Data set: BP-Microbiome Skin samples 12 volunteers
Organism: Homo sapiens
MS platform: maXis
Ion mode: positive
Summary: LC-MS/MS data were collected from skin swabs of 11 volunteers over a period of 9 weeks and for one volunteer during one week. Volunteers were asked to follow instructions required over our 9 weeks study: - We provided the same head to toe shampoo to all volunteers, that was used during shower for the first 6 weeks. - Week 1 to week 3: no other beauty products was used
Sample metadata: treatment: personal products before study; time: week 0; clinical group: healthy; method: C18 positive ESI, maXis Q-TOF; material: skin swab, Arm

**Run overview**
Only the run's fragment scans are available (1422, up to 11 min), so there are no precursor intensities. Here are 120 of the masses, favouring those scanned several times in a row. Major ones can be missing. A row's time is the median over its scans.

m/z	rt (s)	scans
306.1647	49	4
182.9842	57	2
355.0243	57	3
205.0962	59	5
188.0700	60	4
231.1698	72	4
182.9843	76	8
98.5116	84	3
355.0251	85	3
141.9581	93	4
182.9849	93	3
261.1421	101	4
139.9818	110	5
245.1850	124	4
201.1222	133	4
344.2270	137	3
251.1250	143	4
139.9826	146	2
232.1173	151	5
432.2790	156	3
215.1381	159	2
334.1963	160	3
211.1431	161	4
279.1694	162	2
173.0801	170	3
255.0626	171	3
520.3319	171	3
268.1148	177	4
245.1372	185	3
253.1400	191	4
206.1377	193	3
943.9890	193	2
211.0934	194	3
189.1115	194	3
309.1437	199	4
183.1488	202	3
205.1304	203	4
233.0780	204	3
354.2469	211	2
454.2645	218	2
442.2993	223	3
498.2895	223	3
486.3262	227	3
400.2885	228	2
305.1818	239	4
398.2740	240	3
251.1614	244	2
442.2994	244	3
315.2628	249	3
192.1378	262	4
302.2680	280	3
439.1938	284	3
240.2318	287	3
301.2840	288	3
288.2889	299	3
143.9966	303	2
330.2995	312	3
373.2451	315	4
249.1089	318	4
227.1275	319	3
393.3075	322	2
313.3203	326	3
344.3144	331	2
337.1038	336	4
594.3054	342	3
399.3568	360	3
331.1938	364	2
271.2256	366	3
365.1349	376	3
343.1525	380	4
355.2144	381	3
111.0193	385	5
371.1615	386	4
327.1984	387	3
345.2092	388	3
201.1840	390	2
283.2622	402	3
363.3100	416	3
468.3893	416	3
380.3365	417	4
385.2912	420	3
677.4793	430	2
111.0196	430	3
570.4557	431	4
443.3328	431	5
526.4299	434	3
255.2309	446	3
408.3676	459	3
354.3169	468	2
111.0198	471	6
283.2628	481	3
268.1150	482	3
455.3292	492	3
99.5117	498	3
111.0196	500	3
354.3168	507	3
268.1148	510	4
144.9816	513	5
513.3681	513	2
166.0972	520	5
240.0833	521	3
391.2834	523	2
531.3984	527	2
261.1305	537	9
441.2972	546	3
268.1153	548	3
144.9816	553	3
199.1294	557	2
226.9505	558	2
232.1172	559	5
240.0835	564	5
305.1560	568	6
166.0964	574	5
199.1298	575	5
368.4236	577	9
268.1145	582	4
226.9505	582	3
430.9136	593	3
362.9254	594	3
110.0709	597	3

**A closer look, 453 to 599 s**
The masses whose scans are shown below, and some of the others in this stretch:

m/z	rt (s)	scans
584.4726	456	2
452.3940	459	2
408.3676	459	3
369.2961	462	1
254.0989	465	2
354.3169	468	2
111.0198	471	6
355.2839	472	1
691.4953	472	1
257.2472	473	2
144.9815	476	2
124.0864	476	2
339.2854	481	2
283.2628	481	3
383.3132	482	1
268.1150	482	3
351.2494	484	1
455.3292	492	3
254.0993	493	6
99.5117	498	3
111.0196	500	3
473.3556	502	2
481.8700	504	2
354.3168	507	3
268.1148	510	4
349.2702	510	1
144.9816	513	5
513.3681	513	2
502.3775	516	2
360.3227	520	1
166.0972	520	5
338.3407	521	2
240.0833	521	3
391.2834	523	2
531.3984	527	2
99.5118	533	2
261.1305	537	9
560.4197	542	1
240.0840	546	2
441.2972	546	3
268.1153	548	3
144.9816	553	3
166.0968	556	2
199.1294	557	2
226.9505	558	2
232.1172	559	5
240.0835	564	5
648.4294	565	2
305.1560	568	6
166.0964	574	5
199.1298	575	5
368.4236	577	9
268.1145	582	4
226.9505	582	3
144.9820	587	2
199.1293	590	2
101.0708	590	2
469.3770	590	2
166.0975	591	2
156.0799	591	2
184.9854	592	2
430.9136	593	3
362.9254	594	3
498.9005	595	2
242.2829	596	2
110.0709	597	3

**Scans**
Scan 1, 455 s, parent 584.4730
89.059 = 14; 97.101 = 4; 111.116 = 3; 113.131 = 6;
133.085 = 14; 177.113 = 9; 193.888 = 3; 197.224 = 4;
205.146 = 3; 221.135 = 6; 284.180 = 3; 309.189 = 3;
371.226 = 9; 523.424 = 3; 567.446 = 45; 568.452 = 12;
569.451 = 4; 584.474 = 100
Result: C30H66NO9+; most likely C30H62O9 as [M+NH4]+. No structure assigned. Likely class: Organooxygen compounds.
Possible structures for C30H62O9 [M+NH4]+ (probability):
CCCCCCCCCCCCCCOCCOCCOCCOCCOCCOCCOCCOCCO 51%
something else 49%
Fragment ions:
89.059 C4H9O2+
97.101 C7H13+
111.116 C8H15+
113.131 C8H17+
133.085 C6H13O3+
177.113 C8H17O4+
309.189 C14H29O7+
371.226 C16H35O9+
523.424 C28H59O8+ (loss of C2H7NO)
567.446 C30H63O9+ (loss of NH3)
584.474 C30H66NO9+ precursor

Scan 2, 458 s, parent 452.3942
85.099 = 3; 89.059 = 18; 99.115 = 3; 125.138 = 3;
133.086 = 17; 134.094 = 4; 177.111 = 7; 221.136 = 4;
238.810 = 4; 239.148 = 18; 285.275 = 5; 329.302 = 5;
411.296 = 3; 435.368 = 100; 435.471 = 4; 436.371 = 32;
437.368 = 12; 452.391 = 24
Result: C24H54NO6+; most likely C24H50O6 as [M+NH4]+. No structure assigned. Likely class: Organooxygen compounds. This scan alone may not settle the call.
Possible structures for C24H50O6 [M+NH4]+ (probability):
CCCCCCCCCCCCCCOCCOCCOCCOCCOCCO 47%
something else 53%
Fragment ions:
239.148 C10H23O6+
435.368 C24H51O6+ (loss of NH3)
452.391 C24H54NO6+ precursor

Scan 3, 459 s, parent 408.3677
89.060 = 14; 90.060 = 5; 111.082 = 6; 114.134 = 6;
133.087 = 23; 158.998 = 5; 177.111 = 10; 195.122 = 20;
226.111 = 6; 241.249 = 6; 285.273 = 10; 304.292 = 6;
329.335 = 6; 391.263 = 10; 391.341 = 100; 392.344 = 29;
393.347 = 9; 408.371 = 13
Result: Tentative composition C22H50NO5+.
Possible structures for C22H46O5 [M+NH4]+ (probability):
2-[2-[2-(2-tetradecoxyethoxy)ethoxy]ethoxy]ethanol, CCCCCCCCCCCCCCOCCOCCOCCOCCO 37%
something else 63%
Fragment ions:
111.082 C7H11O+
195.122 C8H19O5+
391.341 C22H47O5+ (loss of NH3)
408.371 C22H50NO5+ precursor

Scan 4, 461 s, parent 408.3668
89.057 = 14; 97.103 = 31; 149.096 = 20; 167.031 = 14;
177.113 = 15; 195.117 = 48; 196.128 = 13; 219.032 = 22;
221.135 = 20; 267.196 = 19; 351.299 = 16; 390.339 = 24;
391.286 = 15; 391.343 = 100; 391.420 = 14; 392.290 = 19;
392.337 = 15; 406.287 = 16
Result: Tentative composition C22H50NO5+. This scan alone may not settle the call.

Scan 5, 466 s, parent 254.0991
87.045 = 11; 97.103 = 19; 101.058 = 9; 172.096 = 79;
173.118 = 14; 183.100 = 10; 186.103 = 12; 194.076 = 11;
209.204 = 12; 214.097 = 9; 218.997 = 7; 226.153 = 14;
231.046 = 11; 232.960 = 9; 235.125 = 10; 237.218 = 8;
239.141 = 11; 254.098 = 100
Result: Tentative composition C10H17NNaO5+. This scan alone may not settle the call.

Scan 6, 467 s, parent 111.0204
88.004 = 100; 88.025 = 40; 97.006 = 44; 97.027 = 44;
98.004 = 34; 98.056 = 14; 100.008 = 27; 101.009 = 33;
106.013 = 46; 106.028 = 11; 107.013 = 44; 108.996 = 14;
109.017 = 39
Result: Tentative composition C2H8O3P+. This scan alone may not settle the call. Much of the strong signal is not assigned to this ion.

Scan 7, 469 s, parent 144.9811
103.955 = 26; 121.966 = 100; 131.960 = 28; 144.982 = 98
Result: Reads as inorganic or metal-containing ion.

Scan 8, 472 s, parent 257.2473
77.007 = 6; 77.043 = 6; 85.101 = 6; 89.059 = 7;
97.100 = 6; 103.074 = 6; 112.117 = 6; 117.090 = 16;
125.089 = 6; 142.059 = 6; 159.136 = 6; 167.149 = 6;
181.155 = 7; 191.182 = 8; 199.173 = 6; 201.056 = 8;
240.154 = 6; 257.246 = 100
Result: Tentative composition C16H33O2+.

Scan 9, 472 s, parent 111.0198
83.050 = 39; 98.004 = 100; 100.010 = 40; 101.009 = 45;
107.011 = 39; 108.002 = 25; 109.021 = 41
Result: Tentative composition C2H8O3P+. This scan alone may not settle the call. Much of the strong signal is not assigned to this ion.

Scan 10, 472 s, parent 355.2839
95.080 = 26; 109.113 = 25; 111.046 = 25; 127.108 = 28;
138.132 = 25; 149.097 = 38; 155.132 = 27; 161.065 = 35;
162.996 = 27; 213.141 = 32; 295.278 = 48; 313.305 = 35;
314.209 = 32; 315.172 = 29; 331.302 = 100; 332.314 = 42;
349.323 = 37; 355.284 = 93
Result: By mass alone: 149.097 C10H13O+. Formula: undetermined. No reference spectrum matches.

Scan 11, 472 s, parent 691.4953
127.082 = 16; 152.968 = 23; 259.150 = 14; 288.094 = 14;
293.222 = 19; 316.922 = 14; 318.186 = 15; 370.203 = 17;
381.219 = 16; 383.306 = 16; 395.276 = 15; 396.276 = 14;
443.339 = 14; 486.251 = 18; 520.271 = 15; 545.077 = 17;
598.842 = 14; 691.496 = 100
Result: Tentative composition C35H72NaO11+. Another ion of the same compound would help confirm this.

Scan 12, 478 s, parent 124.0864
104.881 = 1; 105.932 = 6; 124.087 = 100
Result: Ion formula C6H10N3+; adduct and structure open. This scan alone may not settle the call.

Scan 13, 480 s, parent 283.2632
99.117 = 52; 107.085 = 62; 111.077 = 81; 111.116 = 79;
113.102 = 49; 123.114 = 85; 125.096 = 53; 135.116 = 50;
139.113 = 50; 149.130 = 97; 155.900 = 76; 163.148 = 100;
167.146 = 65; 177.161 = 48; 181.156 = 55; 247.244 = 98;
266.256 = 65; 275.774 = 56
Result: Ion formula C18H35O2+; adduct and structure open. Much of the strong signal is not assigned to this ion.

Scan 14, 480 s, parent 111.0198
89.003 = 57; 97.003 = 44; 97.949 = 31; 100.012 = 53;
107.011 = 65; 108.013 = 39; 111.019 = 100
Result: Tentative composition C2H8O3P+. This scan alone may not settle the call. Much of the strong signal is not assigned to this ion.

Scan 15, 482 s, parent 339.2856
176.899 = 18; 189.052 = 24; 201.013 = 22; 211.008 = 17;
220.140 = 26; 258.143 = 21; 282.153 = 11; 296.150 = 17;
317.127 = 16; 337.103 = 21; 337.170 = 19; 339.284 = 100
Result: Tentative composition C19H40NaO3+. Another ion of the same compound would help confirm this.

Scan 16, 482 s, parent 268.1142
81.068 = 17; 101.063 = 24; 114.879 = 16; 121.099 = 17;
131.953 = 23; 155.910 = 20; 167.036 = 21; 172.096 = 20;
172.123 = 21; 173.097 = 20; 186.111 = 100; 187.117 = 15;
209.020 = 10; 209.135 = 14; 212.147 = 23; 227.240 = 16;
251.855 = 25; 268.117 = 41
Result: Ion formula C11H19NNaO5+; adduct and structure open. This scan alone may not settle the call.

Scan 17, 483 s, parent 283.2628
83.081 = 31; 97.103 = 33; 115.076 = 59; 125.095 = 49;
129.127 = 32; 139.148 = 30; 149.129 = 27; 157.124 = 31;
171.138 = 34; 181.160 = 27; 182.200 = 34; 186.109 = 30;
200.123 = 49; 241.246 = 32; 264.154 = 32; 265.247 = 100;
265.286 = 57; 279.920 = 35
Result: Ion formula C18H35O2+; adduct and structure open. Much of the strong signal is not assigned to this ion.

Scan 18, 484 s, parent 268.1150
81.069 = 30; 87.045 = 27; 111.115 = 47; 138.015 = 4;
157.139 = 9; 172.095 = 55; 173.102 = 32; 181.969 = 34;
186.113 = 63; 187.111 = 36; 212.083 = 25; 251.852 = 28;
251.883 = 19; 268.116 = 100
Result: Ion formula C11H19NNaO5+; adduct and structure open. This scan alone may not settle the call.

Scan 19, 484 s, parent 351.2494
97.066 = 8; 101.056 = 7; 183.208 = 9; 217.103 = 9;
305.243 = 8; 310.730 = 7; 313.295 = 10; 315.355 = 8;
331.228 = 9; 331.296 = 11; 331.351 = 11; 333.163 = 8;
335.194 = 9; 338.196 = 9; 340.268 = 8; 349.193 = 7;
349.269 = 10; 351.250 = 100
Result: Losses from the precursor: CH2O2 to 305.243. By mass alone: 97.066 C6H9O+. Formula: undetermined. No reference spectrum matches.

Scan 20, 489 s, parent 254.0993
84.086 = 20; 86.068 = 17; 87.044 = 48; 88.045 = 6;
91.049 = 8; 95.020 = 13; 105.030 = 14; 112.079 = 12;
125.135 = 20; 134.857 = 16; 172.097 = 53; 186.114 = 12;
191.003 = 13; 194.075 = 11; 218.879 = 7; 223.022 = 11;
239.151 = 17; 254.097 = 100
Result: Ion formula C10H17NNaO5+; adduct and structure open. This scan alone may not settle the call.

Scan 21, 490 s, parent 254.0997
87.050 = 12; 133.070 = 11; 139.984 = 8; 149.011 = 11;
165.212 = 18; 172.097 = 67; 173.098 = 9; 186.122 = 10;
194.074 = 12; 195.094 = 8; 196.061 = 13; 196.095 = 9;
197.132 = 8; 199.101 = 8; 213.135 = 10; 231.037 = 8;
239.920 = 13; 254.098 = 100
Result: Ion formula C10H17NNaO5+; adduct and structure open. This scan alone may not settle the call.

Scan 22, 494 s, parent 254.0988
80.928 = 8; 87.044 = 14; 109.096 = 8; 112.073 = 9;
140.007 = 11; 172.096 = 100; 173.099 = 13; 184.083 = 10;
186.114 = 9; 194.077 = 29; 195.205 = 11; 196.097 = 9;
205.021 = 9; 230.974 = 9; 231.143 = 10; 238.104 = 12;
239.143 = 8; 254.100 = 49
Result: C10H17NNaO5+; most likely C10H17NO5 as [M+Na]+. No structure assigned. This scan alone may not settle the call.
Possible structures for C10H17NO5 [M+Na]+ (probability):
2-[acetyl(2-acetyloxyethyl)amino]ethyl acetate, CC(=O)OCCN(CCOC(C)=O)C(C)=O 42%
something else 58%
Fragment ions:
87.044 C4H7O2+
112.073 C4H11NNaO+
172.096 C8H14NO3+ (loss of C2H3NaO2)
186.114 C9H16NO3+ (loss of CHNaO2)
194.077 C8H13NNaO3+ (loss of C2H4O2)
196.097 C10H14NO3+
254.100 C10H17NNaO5+ precursor

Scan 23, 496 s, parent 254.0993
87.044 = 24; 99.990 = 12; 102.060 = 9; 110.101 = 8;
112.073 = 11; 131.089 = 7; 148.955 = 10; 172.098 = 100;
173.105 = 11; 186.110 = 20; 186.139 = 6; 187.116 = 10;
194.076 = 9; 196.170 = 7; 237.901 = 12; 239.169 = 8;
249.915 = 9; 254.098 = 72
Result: [M+Na]+ of C10H17NO5; best candidate, uncertain: 2-[acetyl(2-acetyloxyethyl)amino]ethyl acetate, CC(=O)OCCN(CCOC(C)=O)C(C)=O. Likely class: Carboxylic acids and derivatives. This scan alone may not settle the call.
Possible structures for C10H17NO5 [M+Na]+ (probability):
2-[acetyl(2-acetyloxyethyl)amino]ethyl acetate, CC(=O)OCCN(CCOC(C)=O)C(C)=O 53%
something else 47%
Fragment ions:
87.044 C4H7O2+
112.073 C4H11NNaO+
172.098 C8H14NO3+ (loss of C2H3NaO2)
254.098 C10H17NNaO5+ precursor

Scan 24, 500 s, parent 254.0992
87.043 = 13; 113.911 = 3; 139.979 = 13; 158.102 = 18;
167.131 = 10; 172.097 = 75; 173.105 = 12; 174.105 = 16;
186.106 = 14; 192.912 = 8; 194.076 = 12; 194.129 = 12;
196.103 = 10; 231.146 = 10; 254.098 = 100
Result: Ion formula C10H17NNaO5+; adduct and structure open. This scan alone may not settle the call.

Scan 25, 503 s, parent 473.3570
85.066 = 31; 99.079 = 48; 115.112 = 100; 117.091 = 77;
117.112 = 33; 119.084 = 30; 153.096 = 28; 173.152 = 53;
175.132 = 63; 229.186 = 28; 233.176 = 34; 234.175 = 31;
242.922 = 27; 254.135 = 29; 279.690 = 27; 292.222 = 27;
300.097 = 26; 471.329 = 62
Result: By mass alone: 117.112 C4H13N4+, 85.066 C5H9O+. Formula: undetermined. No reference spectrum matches.

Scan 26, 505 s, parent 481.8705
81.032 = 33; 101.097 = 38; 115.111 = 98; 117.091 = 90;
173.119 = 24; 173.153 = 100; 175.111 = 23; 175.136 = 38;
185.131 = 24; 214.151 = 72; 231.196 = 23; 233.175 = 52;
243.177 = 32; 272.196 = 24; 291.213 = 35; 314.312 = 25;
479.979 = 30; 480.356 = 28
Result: By mass alone: 101.097 C6H13O+. Formula: undetermined. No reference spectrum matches.

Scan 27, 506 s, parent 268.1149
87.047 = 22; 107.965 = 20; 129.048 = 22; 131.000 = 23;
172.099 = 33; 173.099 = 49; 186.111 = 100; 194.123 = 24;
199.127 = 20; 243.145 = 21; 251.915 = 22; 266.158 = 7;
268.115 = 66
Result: Ion formula C11H19NNaO5+; adduct and structure open. This scan alone may not settle the call. Much of the strong signal is not assigned to this ion.

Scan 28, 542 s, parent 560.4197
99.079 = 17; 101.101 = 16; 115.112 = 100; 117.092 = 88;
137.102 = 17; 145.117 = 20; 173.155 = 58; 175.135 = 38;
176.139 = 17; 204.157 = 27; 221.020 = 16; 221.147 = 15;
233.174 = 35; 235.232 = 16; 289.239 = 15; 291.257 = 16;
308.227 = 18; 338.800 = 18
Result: By mass alone: 173.155 C10H21O2+, 117.092 C6H13O2+. Formula: undetermined. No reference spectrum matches.

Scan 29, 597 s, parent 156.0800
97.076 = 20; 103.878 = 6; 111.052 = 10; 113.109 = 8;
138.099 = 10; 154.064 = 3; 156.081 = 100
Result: Formula: undetermined. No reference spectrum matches.

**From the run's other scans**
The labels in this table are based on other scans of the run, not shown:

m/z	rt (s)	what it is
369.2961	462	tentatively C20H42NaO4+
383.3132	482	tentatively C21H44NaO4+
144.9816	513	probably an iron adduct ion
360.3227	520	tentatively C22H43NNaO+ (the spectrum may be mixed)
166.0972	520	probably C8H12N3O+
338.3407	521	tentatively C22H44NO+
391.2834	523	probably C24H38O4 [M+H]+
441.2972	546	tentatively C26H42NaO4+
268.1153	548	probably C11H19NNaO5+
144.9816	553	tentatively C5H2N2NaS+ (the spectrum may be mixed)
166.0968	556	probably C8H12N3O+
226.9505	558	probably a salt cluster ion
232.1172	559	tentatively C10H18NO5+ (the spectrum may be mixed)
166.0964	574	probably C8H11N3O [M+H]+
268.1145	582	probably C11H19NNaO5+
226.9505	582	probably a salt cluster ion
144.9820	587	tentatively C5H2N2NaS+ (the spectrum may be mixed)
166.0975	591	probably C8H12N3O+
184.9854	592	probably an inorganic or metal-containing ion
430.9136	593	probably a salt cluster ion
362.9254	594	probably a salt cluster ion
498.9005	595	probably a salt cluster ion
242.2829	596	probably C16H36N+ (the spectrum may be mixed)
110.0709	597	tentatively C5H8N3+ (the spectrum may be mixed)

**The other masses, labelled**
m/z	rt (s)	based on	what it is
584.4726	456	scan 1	probably C30H62O9 [M+NH4]+
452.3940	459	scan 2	probably C24H50O6 [M+NH4]+
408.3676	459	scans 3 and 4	tentatively C22H50NO5+
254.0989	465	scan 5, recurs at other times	tentatively C10H17NNaO5+ (perhaps background, or a peak's tail)
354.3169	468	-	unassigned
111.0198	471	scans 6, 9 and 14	tentatively C2H8O3P+ (the spectrum may be mixed)
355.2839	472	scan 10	unassigned
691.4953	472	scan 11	tentatively C35H72NaO11+
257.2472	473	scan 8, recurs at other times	tentatively C16H33O2+ (perhaps background, or a peak's tail)
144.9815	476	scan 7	probably an inorganic or metal-containing ion
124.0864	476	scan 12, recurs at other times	probably C6H10N3+ (perhaps background, or a peak's tail)
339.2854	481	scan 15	tentatively C19H40NaO3+
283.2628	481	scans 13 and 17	probably C18H35O2+ (the spectrum may be mixed)
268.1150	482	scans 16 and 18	probably C11H19NNaO5+
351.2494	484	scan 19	unassigned
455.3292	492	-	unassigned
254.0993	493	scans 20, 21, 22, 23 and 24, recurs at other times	tentatively 2-[acetyl(2-acetyloxyethyl)amino]ethyl acetate, C10H17NO5 [M+Na]+, usually a lab contaminant (perhaps background, or a peak's tail)
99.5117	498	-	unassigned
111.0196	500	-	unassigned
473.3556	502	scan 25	unassigned
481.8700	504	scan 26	unassigned
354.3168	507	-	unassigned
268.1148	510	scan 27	probably C11H19NNaO5+ (the spectrum may be mixed)
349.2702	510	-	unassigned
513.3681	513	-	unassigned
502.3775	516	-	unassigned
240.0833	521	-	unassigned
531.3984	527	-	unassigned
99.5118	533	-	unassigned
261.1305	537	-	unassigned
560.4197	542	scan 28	unassigned
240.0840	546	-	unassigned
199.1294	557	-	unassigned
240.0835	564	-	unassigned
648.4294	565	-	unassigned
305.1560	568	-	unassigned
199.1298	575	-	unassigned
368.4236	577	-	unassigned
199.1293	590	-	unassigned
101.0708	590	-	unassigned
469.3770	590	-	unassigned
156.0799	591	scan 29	unassigned